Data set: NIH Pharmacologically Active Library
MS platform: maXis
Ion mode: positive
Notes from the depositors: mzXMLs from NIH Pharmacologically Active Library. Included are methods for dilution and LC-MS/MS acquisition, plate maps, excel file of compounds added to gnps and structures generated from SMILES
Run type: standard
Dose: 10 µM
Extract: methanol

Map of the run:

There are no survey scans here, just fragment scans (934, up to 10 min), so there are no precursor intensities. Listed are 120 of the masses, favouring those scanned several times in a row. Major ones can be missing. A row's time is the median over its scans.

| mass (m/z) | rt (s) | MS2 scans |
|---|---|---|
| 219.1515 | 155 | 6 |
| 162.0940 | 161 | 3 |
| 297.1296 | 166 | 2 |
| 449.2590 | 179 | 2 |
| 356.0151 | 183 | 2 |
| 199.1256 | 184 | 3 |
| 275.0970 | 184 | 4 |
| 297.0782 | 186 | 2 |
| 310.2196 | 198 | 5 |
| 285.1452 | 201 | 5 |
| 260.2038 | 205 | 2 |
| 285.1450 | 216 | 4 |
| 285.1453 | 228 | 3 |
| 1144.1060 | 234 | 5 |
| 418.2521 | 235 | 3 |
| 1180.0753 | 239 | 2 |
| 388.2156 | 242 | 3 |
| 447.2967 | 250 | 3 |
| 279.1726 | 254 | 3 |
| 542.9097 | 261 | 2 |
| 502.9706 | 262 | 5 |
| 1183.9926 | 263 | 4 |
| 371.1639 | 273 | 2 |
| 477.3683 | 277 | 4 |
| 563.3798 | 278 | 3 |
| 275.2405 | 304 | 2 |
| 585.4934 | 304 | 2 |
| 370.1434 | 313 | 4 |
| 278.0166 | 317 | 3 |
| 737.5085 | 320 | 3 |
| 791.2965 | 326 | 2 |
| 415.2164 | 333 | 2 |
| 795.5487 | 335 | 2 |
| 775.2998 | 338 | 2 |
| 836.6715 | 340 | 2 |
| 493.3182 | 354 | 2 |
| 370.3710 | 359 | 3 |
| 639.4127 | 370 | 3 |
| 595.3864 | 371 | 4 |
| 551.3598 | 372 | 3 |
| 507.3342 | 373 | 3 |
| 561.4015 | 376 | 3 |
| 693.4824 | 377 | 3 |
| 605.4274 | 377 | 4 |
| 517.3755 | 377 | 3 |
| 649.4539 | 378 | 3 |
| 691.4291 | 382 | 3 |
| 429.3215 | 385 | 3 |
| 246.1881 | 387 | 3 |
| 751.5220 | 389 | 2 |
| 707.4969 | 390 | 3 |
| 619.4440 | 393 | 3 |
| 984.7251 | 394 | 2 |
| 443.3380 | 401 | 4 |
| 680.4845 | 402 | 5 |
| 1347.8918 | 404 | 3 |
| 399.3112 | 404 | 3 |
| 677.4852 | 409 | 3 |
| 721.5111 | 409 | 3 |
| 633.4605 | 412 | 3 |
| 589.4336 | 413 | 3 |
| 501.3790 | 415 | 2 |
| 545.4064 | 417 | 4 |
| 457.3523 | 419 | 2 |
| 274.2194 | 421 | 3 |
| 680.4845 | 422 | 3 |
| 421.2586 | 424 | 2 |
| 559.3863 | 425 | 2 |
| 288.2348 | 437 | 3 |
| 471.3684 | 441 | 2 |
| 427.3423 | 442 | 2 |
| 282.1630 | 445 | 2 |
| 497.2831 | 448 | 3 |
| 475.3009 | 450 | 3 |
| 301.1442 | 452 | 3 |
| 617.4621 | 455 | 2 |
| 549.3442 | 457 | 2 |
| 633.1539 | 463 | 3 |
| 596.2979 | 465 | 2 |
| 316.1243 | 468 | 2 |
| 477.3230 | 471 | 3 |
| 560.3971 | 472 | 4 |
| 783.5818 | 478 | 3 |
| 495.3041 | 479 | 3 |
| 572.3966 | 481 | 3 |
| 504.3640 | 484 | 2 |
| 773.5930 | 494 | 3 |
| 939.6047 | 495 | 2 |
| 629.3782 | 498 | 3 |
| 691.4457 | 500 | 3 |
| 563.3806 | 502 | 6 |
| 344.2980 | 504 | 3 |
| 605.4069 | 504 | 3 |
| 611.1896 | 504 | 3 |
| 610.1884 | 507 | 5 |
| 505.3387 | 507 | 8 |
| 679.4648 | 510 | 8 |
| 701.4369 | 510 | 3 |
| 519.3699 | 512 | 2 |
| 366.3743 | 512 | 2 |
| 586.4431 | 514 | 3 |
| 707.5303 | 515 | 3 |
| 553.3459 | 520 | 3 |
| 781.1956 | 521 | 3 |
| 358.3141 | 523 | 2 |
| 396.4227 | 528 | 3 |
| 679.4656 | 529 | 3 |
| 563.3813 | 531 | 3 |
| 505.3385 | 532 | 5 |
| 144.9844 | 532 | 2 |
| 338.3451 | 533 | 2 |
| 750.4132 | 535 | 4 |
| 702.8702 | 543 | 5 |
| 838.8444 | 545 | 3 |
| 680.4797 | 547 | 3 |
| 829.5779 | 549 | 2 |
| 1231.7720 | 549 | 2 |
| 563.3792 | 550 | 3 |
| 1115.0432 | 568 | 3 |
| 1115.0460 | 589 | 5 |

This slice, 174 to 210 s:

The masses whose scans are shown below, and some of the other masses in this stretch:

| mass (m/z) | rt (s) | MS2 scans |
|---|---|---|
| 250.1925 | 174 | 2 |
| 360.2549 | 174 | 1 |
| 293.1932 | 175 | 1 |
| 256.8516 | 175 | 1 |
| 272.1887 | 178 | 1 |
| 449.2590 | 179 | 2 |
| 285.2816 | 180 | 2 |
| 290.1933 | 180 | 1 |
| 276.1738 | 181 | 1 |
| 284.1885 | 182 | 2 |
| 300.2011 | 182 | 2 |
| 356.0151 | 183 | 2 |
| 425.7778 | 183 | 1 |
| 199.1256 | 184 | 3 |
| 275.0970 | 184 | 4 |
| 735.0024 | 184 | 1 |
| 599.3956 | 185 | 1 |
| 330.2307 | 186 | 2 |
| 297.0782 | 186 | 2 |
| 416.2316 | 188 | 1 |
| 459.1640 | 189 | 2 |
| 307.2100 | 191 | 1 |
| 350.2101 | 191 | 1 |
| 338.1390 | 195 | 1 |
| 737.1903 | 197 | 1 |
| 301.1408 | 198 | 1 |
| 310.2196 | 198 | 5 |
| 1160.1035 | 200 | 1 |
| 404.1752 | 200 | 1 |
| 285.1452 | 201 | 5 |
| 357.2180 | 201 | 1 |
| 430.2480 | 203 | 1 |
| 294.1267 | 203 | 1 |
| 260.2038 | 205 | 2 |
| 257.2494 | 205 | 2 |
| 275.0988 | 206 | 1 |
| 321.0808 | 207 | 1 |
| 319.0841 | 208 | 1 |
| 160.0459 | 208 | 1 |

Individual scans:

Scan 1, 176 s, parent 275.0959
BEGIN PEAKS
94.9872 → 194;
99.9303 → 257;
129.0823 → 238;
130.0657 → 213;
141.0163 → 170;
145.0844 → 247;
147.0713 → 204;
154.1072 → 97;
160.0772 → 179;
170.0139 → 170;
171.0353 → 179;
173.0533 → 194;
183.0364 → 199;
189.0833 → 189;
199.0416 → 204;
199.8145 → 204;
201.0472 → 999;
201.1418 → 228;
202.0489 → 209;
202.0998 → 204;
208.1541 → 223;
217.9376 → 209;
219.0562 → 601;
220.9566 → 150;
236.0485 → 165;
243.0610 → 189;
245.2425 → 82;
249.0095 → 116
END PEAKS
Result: Fosenazide, NNC(=O)CP(=O)(c1ccccc1)c1ccccc1; C14H15N2O2P, [M+H]+. No standard was run.

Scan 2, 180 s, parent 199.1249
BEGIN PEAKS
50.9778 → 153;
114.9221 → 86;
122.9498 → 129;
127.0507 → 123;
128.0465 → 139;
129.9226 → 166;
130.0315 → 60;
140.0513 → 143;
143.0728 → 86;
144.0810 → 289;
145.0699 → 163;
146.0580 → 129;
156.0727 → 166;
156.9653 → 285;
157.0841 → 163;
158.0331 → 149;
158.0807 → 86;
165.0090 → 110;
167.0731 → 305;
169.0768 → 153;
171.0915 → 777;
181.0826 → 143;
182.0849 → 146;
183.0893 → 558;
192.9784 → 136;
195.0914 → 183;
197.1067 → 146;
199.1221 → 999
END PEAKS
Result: Tentatively Tacrine, N=c1c2c([nH]c3ccccc13)CCCC2 (C13H14N2, [M+H]+).

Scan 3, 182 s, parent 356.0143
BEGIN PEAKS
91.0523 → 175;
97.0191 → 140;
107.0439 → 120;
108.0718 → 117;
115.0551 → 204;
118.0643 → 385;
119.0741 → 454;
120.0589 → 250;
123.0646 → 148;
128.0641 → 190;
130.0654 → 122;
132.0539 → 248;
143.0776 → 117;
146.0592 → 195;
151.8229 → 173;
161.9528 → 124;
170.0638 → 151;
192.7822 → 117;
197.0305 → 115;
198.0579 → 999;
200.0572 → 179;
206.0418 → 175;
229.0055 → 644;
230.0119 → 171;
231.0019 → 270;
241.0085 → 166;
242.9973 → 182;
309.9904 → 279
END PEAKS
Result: thiamphenicol, CS(=O)(=O)c1ccc(C(O)C(CO)NC(=O)C(Cl)Cl)cc1; C12H15Cl2NO5S, [M+H]+. No standard was run. Likely class: Benzene and substituted derivatives.
Possible structures for C12H15Cl2NO5S [M+H]+ (probability): thiamphenicol, CS(=O)(=O)c1ccc(C(O)C(CO)NC(=O)C(Cl)Cl)cc1 (1.00); not listed (0.00)
Peaks: 91.0523: C7H7+ benzyl/tropylium; 115.0551: C9H7+; 118.0643: C8H8N+; 120.0589: C5H11ClN+; 123.0646: C4H11O4+; 130.0654: C9H8N+; 146.0592: C9H8NO+; 161.9528: C2H6Cl2NOS+; 170.0638: C8H12NOS+; 198.0579: C9H12NO2S+; 200.0572: C5H14NO5S+; 231.0019: C7H13Cl2O2S+; 241.0085: C11H10ClO2S+

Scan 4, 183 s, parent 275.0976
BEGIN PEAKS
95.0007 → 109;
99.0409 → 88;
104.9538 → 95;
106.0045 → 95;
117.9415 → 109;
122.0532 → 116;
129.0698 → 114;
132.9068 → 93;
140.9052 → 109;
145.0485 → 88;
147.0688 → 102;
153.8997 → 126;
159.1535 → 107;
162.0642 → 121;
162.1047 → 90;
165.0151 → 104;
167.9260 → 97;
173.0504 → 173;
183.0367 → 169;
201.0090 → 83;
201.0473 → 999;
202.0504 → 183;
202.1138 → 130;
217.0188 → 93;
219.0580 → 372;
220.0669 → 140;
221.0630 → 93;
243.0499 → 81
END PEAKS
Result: Fosenazide, NNC(=O)CP(=O)(c1ccccc1)c1ccccc1; C14H15N2O2P, [M+H]+. No standard was run. A better scan would help confirm this.
Possible structures for C14H15N2O2P [M+H]+ (probability): Fosenazide, NNC(=O)CP(=O)(c1ccccc1)c1ccccc1 (0.93); not listed (0.07)
Peaks: 106.0045: C2H5NO2P+; 201.0090: C11H6O2P+; 219.0580: C12H12O2P+

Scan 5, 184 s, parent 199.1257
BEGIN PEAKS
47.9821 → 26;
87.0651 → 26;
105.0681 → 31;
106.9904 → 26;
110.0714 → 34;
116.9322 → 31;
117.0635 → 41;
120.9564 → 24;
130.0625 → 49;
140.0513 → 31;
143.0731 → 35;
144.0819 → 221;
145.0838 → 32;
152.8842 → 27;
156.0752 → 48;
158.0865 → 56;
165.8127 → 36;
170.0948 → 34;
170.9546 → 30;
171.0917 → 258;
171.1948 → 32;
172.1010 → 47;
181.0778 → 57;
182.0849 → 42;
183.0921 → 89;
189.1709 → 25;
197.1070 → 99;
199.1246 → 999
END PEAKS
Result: Tentatively Tacrine, N=c1c2c([nH]c3ccccc13)CCCC2 (C13H14N2, [M+H]+).
Possible structures for C13H14N2 [M+H]+ (probability): Tacrine, N=c1c2c([nH]c3ccccc13)CCCC2 (0.62); not listed (0.38)
Peaks: 105.0681: C8H9+; 144.0819: C10H10N+; 170.0948: C12H12N+; 171.0917: C11H11N2+; 183.0921: C12H11N2+; 199.1246: C13H15N2+ (precursor)

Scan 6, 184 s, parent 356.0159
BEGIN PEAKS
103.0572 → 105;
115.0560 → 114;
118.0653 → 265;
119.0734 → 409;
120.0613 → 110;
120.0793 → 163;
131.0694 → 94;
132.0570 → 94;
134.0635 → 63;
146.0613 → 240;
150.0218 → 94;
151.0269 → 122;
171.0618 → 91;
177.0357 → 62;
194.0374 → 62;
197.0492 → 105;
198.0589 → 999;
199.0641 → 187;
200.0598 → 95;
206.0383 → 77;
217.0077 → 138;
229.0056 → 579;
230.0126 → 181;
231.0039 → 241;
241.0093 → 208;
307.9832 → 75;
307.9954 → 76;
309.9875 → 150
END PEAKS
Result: thiamphenicol, CS(=O)(=O)c1ccc(C(O)C(CO)NC(=O)C(Cl)Cl)cc1; C12H15Cl2NO5S, [M+H]+. No standard was run.
Possible structures for C12H15Cl2NO5S [M+H]+ (probability): thiamphenicol, CS(=O)(=O)c1ccc(C(O)C(CO)NC(=O)C(Cl)Cl)cc1 (0.99); not listed (0.01)
Peaks: 103.0572: C5H11S+; 115.0560: C6H11S+; 118.0653: C8H8N+; 131.0694: C6H11O3+; 132.0570: C6H11ClN+; 134.0635: C5H12NOS+; 150.0218: C4H8NO3S+; 177.0357: C10H9OS+; 198.0589: C9H12NO2S+; 217.0077: C9H10ClO2S+; 231.0039: C9H8ClO5+; 241.0093: C11H10ClO2S+

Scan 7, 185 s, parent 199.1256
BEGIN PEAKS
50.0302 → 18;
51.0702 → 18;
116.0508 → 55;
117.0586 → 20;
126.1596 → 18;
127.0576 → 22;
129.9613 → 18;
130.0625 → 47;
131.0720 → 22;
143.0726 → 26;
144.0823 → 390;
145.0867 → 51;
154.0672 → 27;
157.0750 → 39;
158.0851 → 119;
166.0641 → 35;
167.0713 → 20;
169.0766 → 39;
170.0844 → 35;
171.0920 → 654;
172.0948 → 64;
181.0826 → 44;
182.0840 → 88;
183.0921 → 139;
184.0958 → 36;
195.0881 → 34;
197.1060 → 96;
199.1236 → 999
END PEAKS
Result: Tentatively Tacrine, N=c1c2c([nH]c3ccccc13)CCCC2 (C13H14N2, [M+H]+).
Possible structures for C13H14N2 [M+H]+ (probability): Tacrine, N=c1c2c([nH]c3ccccc13)CCCC2 (0.62); not listed (0.38)
Peaks: 116.0508: C8H6N+; 157.0750: C10H9N2+; 169.0766: C11H9N2+; 171.0920: C11H11N2+; 183.0921: C12H11N2+; 199.1236: C13H15N2+ (precursor)

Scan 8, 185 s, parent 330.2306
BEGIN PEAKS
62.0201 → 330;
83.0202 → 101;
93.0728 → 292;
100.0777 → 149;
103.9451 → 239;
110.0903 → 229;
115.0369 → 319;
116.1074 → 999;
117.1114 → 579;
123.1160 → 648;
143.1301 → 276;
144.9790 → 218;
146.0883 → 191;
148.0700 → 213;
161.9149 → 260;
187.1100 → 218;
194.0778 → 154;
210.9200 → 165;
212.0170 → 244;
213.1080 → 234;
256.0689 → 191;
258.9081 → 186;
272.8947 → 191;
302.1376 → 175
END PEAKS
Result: Ion formula probably C17H32NO5+. A better scan would help confirm this. Some main peaks are unassigned, so the spectrum may be mixed.

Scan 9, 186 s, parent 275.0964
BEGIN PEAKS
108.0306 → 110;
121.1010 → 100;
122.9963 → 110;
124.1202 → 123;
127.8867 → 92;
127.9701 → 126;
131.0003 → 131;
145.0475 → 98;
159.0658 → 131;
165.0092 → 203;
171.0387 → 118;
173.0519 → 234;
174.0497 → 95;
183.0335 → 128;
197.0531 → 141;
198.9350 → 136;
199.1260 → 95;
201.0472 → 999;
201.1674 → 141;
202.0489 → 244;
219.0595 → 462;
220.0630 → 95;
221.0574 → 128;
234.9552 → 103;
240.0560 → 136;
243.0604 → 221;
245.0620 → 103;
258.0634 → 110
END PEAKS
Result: Fosenazide, NNC(=O)CP(=O)(c1ccccc1)c1ccccc1; C14H15N2O2P, [M+H]+. No standard was run.
Possible structures for C14H15N2O2P [M+H]+ (probability): Fosenazide, NNC(=O)CP(=O)(c1ccccc1)c1ccccc1 (1.00); not listed (0.00)
Peaks: 131.0003: C3H4N2O2P+; 165.0092: C8H6O2P+

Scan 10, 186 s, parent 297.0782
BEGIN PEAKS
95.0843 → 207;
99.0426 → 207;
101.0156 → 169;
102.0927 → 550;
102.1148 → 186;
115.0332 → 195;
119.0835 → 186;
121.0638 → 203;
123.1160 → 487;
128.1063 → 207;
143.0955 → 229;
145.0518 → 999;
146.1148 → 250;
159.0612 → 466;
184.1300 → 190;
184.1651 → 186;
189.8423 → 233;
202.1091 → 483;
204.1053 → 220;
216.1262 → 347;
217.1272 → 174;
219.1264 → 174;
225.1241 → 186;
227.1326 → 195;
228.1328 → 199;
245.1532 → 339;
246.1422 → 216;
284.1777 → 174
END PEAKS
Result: Comes out with scan 1, and together they fit one molecule, C14H15N2O2P, as [M+H]+ there and [M+Na]+ here. The ion is then C14H15N2NaO2P+.

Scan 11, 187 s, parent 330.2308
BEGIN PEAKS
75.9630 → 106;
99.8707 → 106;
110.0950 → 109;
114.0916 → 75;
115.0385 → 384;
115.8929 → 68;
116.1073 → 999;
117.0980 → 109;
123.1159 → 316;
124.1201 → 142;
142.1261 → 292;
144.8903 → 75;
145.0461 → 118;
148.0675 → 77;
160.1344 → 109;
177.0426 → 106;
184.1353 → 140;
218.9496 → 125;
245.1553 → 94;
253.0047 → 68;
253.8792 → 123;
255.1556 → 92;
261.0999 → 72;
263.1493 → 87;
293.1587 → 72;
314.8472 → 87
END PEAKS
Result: Ion C17H32NO5+, likely [M+H]+ of C17H31NO5; structure open. A better scan would help confirm this.
Peaks: 110.0950: C7H12N+; 114.0916: C6H12NO+; 115.0385: C5H7O3+; 116.1073: C6H14NO+; 123.1159: C9H15+; 160.1344: C8H18NO2+; 245.1553: C16H21O2+; 255.1556: C14H23O4+

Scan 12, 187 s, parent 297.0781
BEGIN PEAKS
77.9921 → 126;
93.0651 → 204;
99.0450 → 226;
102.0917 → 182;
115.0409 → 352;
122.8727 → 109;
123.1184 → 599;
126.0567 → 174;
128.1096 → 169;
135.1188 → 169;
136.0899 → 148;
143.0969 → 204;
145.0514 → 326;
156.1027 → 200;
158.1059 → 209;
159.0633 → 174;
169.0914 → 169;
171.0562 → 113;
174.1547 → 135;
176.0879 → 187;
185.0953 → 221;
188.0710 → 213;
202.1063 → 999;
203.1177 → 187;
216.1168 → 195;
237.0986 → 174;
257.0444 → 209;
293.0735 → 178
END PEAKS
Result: Comes out with scan 1, and the two masses fit one molecule, C14H15N2O2P, as [M+H]+ there and [M+Na]+ here. That would make the ion C14H15N2NaO2P+.

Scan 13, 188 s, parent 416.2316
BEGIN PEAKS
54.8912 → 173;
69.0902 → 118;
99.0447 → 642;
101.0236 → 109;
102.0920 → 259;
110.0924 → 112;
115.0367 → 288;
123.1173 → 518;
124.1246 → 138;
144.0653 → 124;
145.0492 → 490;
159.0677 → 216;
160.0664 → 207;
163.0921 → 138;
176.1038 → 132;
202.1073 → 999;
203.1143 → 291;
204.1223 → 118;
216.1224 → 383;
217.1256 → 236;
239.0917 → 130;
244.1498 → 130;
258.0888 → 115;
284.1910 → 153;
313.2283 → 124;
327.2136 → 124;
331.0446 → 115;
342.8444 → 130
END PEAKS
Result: Ion C20H34NO8+, likely [M+H]+ of C20H33NO8; structure open. A better scan would help confirm this.
Possible structures for C20H33NO8 [M+H]+ (probability): COC(=O)CCC(=O)OCCN1C(C)(C)CC(OC(=O)CCC(=O)O)CC1(C)C (in silico) (0.14); not listed (0.86)
Peaks: 99.0447: C5H7O2+; 101.0236: C4H5O3+; 102.0920: C5H12NO+; 123.1173: C9H15+; 144.0653: C6H10NO3+; 145.0492: C6H9O4+; 202.1073: C9H16NO4+; 204.1223: C9H18NO4+; 216.1224: C10H18NO4+; 239.0917: C12H15O5+; 327.2136: C18H31O5+

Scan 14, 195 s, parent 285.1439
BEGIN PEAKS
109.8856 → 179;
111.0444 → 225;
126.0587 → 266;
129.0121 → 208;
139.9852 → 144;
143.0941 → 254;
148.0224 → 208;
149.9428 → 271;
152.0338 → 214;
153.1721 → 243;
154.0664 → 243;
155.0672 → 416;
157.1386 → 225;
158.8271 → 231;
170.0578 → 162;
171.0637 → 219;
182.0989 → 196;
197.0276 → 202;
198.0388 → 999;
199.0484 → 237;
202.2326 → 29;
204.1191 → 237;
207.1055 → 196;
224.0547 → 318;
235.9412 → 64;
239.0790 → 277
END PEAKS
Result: Ion formula probably C17H21N2S+. A better scan would help confirm this. Some main peaks are unassigned, so the spectrum may be mixed.

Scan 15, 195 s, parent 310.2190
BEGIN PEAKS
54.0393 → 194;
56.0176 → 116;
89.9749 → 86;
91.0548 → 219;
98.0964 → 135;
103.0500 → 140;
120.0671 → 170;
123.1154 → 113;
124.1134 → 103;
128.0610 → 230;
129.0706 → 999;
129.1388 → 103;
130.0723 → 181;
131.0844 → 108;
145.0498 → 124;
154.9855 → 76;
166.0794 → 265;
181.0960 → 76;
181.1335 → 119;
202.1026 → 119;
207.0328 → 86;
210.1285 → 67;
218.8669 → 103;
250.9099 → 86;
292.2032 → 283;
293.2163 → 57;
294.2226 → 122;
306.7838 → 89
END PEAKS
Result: Tentatively Diphenidol, OC(CCCN1CCCCC1)(c1ccccc1)c1ccccc1 (C21H27NO, [M+H]+). Likely class: Benzene and substituted derivatives.
Possible structures for C21H27NO [M+H]+ (probability): Diphenidol, OC(CCCN1CCCCC1)(c1ccccc1)c1ccccc1 (0.62); not listed (0.38)
Peaks: 91.0548: C7H7+; 98.0964: C6H12N+; 123.1154: C9H15+; 124.1134: C8H14N+; 129.0706: C10H9+; 131.0844: C10H11+; 210.1285: C15H16N+; 292.2032: C21H26N+

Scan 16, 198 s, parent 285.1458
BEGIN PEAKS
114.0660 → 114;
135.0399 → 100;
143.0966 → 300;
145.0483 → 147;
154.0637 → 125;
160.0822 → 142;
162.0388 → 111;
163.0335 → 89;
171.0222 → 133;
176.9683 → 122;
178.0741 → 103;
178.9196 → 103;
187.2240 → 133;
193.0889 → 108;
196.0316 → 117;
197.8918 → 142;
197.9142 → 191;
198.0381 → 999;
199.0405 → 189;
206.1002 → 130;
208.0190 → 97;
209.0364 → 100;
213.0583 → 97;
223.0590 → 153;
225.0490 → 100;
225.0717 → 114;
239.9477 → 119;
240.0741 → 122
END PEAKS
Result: Ion formula probably C17H21N2S+. A better scan would help confirm this. Some main peaks are unassigned, so the spectrum may be mixed.

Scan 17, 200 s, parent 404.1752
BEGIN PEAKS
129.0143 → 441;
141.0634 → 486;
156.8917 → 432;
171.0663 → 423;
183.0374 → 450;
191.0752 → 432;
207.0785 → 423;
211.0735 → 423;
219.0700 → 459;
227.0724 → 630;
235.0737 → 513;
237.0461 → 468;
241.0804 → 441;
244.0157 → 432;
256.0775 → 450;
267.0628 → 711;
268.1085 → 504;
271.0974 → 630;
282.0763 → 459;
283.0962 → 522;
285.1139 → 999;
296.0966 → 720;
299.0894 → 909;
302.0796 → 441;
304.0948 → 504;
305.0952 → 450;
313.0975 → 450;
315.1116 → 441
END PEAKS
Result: Ion formula probably C21H26NO7+. A better scan would help confirm this.
Peaks: 171.0663: C8H11O4+; 207.0785: C15H11O+; 211.0735: C14H11O2+; 256.0775: C18H10NO+; 271.0974: C16H15O4+; 283.0962: C17H15O4+; 299.0894: C17H15O5+; 302.0796: C19H12NO3+; 304.0948: C19H14NO3+

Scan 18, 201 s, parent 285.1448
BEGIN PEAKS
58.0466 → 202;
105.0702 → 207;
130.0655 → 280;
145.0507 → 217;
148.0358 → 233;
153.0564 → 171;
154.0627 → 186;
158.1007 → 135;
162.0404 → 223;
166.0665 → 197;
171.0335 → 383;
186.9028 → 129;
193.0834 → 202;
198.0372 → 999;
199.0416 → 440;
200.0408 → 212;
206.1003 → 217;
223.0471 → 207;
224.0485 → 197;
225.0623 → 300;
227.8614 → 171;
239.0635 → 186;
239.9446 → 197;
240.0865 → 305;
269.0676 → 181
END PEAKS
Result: Tentatively Promethazine, CC(CN1c2ccccc2Sc2ccccc21)N(C)C (C17H20N2S, [M+H]+). Some main peaks are unassigned, so the spectrum may be mixed.

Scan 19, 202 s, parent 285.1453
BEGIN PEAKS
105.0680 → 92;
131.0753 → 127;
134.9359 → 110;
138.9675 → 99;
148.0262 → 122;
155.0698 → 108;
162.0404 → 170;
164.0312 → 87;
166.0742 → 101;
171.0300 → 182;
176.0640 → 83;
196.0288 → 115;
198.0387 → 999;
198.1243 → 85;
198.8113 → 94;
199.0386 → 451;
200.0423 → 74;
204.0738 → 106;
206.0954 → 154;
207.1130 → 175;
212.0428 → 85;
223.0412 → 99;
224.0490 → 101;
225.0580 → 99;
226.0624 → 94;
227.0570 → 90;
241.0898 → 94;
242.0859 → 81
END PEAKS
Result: Ion formula probably C17H21N2S+. A better scan would help confirm this. Some main peaks are unassigned, so the spectrum may be mixed.

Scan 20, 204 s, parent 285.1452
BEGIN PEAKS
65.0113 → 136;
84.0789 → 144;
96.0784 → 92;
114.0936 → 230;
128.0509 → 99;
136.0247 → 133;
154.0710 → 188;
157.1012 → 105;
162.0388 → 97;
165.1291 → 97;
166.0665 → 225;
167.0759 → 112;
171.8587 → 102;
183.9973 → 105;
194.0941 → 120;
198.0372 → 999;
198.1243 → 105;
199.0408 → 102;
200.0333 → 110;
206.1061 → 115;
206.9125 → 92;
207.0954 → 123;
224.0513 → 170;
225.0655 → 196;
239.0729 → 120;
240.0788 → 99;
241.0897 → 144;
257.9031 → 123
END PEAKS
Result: Tentatively Promethazine, CC(CN1c2ccccc2Sc2ccccc21)N(C)C (C17H20N2S, [M+H]+). A better scan would help confirm this.
Possible structures for C17H20N2S [M+H]+ (probability): Promethazine, CC(CN1c2ccccc2Sc2ccccc21)N(C)C (0.51); not listed (0.49)
Peaks: 65.0113: C3HN2+; 84.0789: C5H10N+; 157.1012: C12H13+; 194.0941: C14H12N+; 198.0372: C12H8NS+; 207.0954: C11H15N2S+

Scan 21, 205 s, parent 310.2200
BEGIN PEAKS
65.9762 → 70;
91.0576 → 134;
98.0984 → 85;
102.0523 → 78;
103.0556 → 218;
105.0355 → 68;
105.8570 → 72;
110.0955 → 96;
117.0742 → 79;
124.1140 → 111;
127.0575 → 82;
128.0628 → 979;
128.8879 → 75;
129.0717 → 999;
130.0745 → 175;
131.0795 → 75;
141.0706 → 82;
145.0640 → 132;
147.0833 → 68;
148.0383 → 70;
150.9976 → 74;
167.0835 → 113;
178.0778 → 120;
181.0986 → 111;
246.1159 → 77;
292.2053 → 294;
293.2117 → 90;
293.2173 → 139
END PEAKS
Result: Tentatively Diphenidol, OC(CCCN1CCCCC1)(c1ccccc1)c1ccccc1 (C21H27NO, [M+H]+).
Possible structures for C21H27NO [M+H]+ (probability): Diphenidol, OC(CCCN1CCCCC1)(c1ccccc1)c1ccccc1 (0.62); not listed (0.38)
Peaks: 103.0556: C8H7+; 110.0955: C7H12N+; 141.0706: C11H9+; 145.0640: C10H9O+; 167.0835: C13H11+; 181.0986: C14H13+; 292.2053: C21H26N+

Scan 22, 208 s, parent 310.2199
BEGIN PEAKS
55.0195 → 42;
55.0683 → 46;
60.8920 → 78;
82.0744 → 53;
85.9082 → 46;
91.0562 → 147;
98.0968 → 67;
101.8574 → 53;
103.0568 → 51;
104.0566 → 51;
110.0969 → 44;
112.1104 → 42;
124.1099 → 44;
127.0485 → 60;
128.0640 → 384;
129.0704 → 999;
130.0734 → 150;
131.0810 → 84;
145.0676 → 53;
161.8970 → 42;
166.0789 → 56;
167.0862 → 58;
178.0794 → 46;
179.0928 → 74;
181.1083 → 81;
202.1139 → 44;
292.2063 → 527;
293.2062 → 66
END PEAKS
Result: Tentatively Diphenidol, OC(CCCN1CCCCC1)(c1ccccc1)c1ccccc1 (C21H27NO, [M+H]+).
Possible structures for C21H27NO [M+H]+ (probability): Diphenidol, OC(CCCN1CCCCC1)(c1ccccc1)c1ccccc1 (0.62); not listed (0.38)
Peaks: 55.0195: C3H3O+; 98.0968: C6H12N+; 110.0969: C7H12N+; 112.1104: C7H14N+; 124.1099: C8H14N+; 129.0704: C10H9+; 167.0862: C13H11+; 292.2063: C21H26N+

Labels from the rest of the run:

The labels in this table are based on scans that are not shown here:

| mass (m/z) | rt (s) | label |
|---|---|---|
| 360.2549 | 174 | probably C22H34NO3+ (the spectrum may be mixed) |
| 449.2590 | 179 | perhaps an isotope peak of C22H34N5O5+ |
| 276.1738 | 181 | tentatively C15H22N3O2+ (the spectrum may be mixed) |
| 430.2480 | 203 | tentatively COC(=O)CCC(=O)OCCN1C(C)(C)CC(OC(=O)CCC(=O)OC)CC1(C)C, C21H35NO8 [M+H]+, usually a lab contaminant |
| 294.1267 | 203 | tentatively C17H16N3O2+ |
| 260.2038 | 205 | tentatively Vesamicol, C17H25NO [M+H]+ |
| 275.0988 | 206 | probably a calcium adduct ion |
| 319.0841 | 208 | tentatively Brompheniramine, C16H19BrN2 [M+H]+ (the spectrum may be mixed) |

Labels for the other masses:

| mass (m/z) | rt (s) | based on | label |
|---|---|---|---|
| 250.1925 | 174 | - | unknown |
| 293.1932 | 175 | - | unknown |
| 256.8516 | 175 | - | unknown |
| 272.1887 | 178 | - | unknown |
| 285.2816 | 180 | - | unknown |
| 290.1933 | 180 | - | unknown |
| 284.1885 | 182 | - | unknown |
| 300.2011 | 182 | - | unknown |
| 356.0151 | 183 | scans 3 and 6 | thiamphenicol, C12H15Cl2NO5S [M+H]+ |
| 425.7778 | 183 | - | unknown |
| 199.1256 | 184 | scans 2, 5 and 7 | tentatively Tacrine, C13H14N2 [M+H]+ |
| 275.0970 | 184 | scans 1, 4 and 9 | likely Fosenazide, C14H15N2O2P [M+H]+ |
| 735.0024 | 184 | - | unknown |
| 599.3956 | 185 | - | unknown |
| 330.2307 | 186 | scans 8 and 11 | probably C17H31NO5 [M+H]+ |
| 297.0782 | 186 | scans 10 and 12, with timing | probably [M+Na]+ of the molecule that gives 275.0970 (likely Fosenazide) |
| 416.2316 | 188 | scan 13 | probably C20H33NO8 [M+H]+ |
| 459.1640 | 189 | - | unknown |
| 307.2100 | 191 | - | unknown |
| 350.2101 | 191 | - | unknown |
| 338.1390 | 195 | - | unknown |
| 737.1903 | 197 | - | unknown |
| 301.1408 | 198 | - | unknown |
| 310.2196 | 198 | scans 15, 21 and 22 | tentatively Diphenidol, C21H27NO [M+H]+ |
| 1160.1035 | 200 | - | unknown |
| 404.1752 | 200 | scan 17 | tentatively C21H26NO7+ |
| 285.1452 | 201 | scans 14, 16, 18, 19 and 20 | tentatively Promethazine, C17H20N2S [M+H]+ (the spectrum may be mixed) |
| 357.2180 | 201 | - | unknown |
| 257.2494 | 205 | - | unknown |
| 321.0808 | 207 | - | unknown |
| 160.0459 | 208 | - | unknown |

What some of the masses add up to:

- At 184 s, 2 masses probably come from one molecule, likely Fosenazide (C14H15N2O2P): 275.0970 [M+H]+ and 297.0782 [M+Na]+.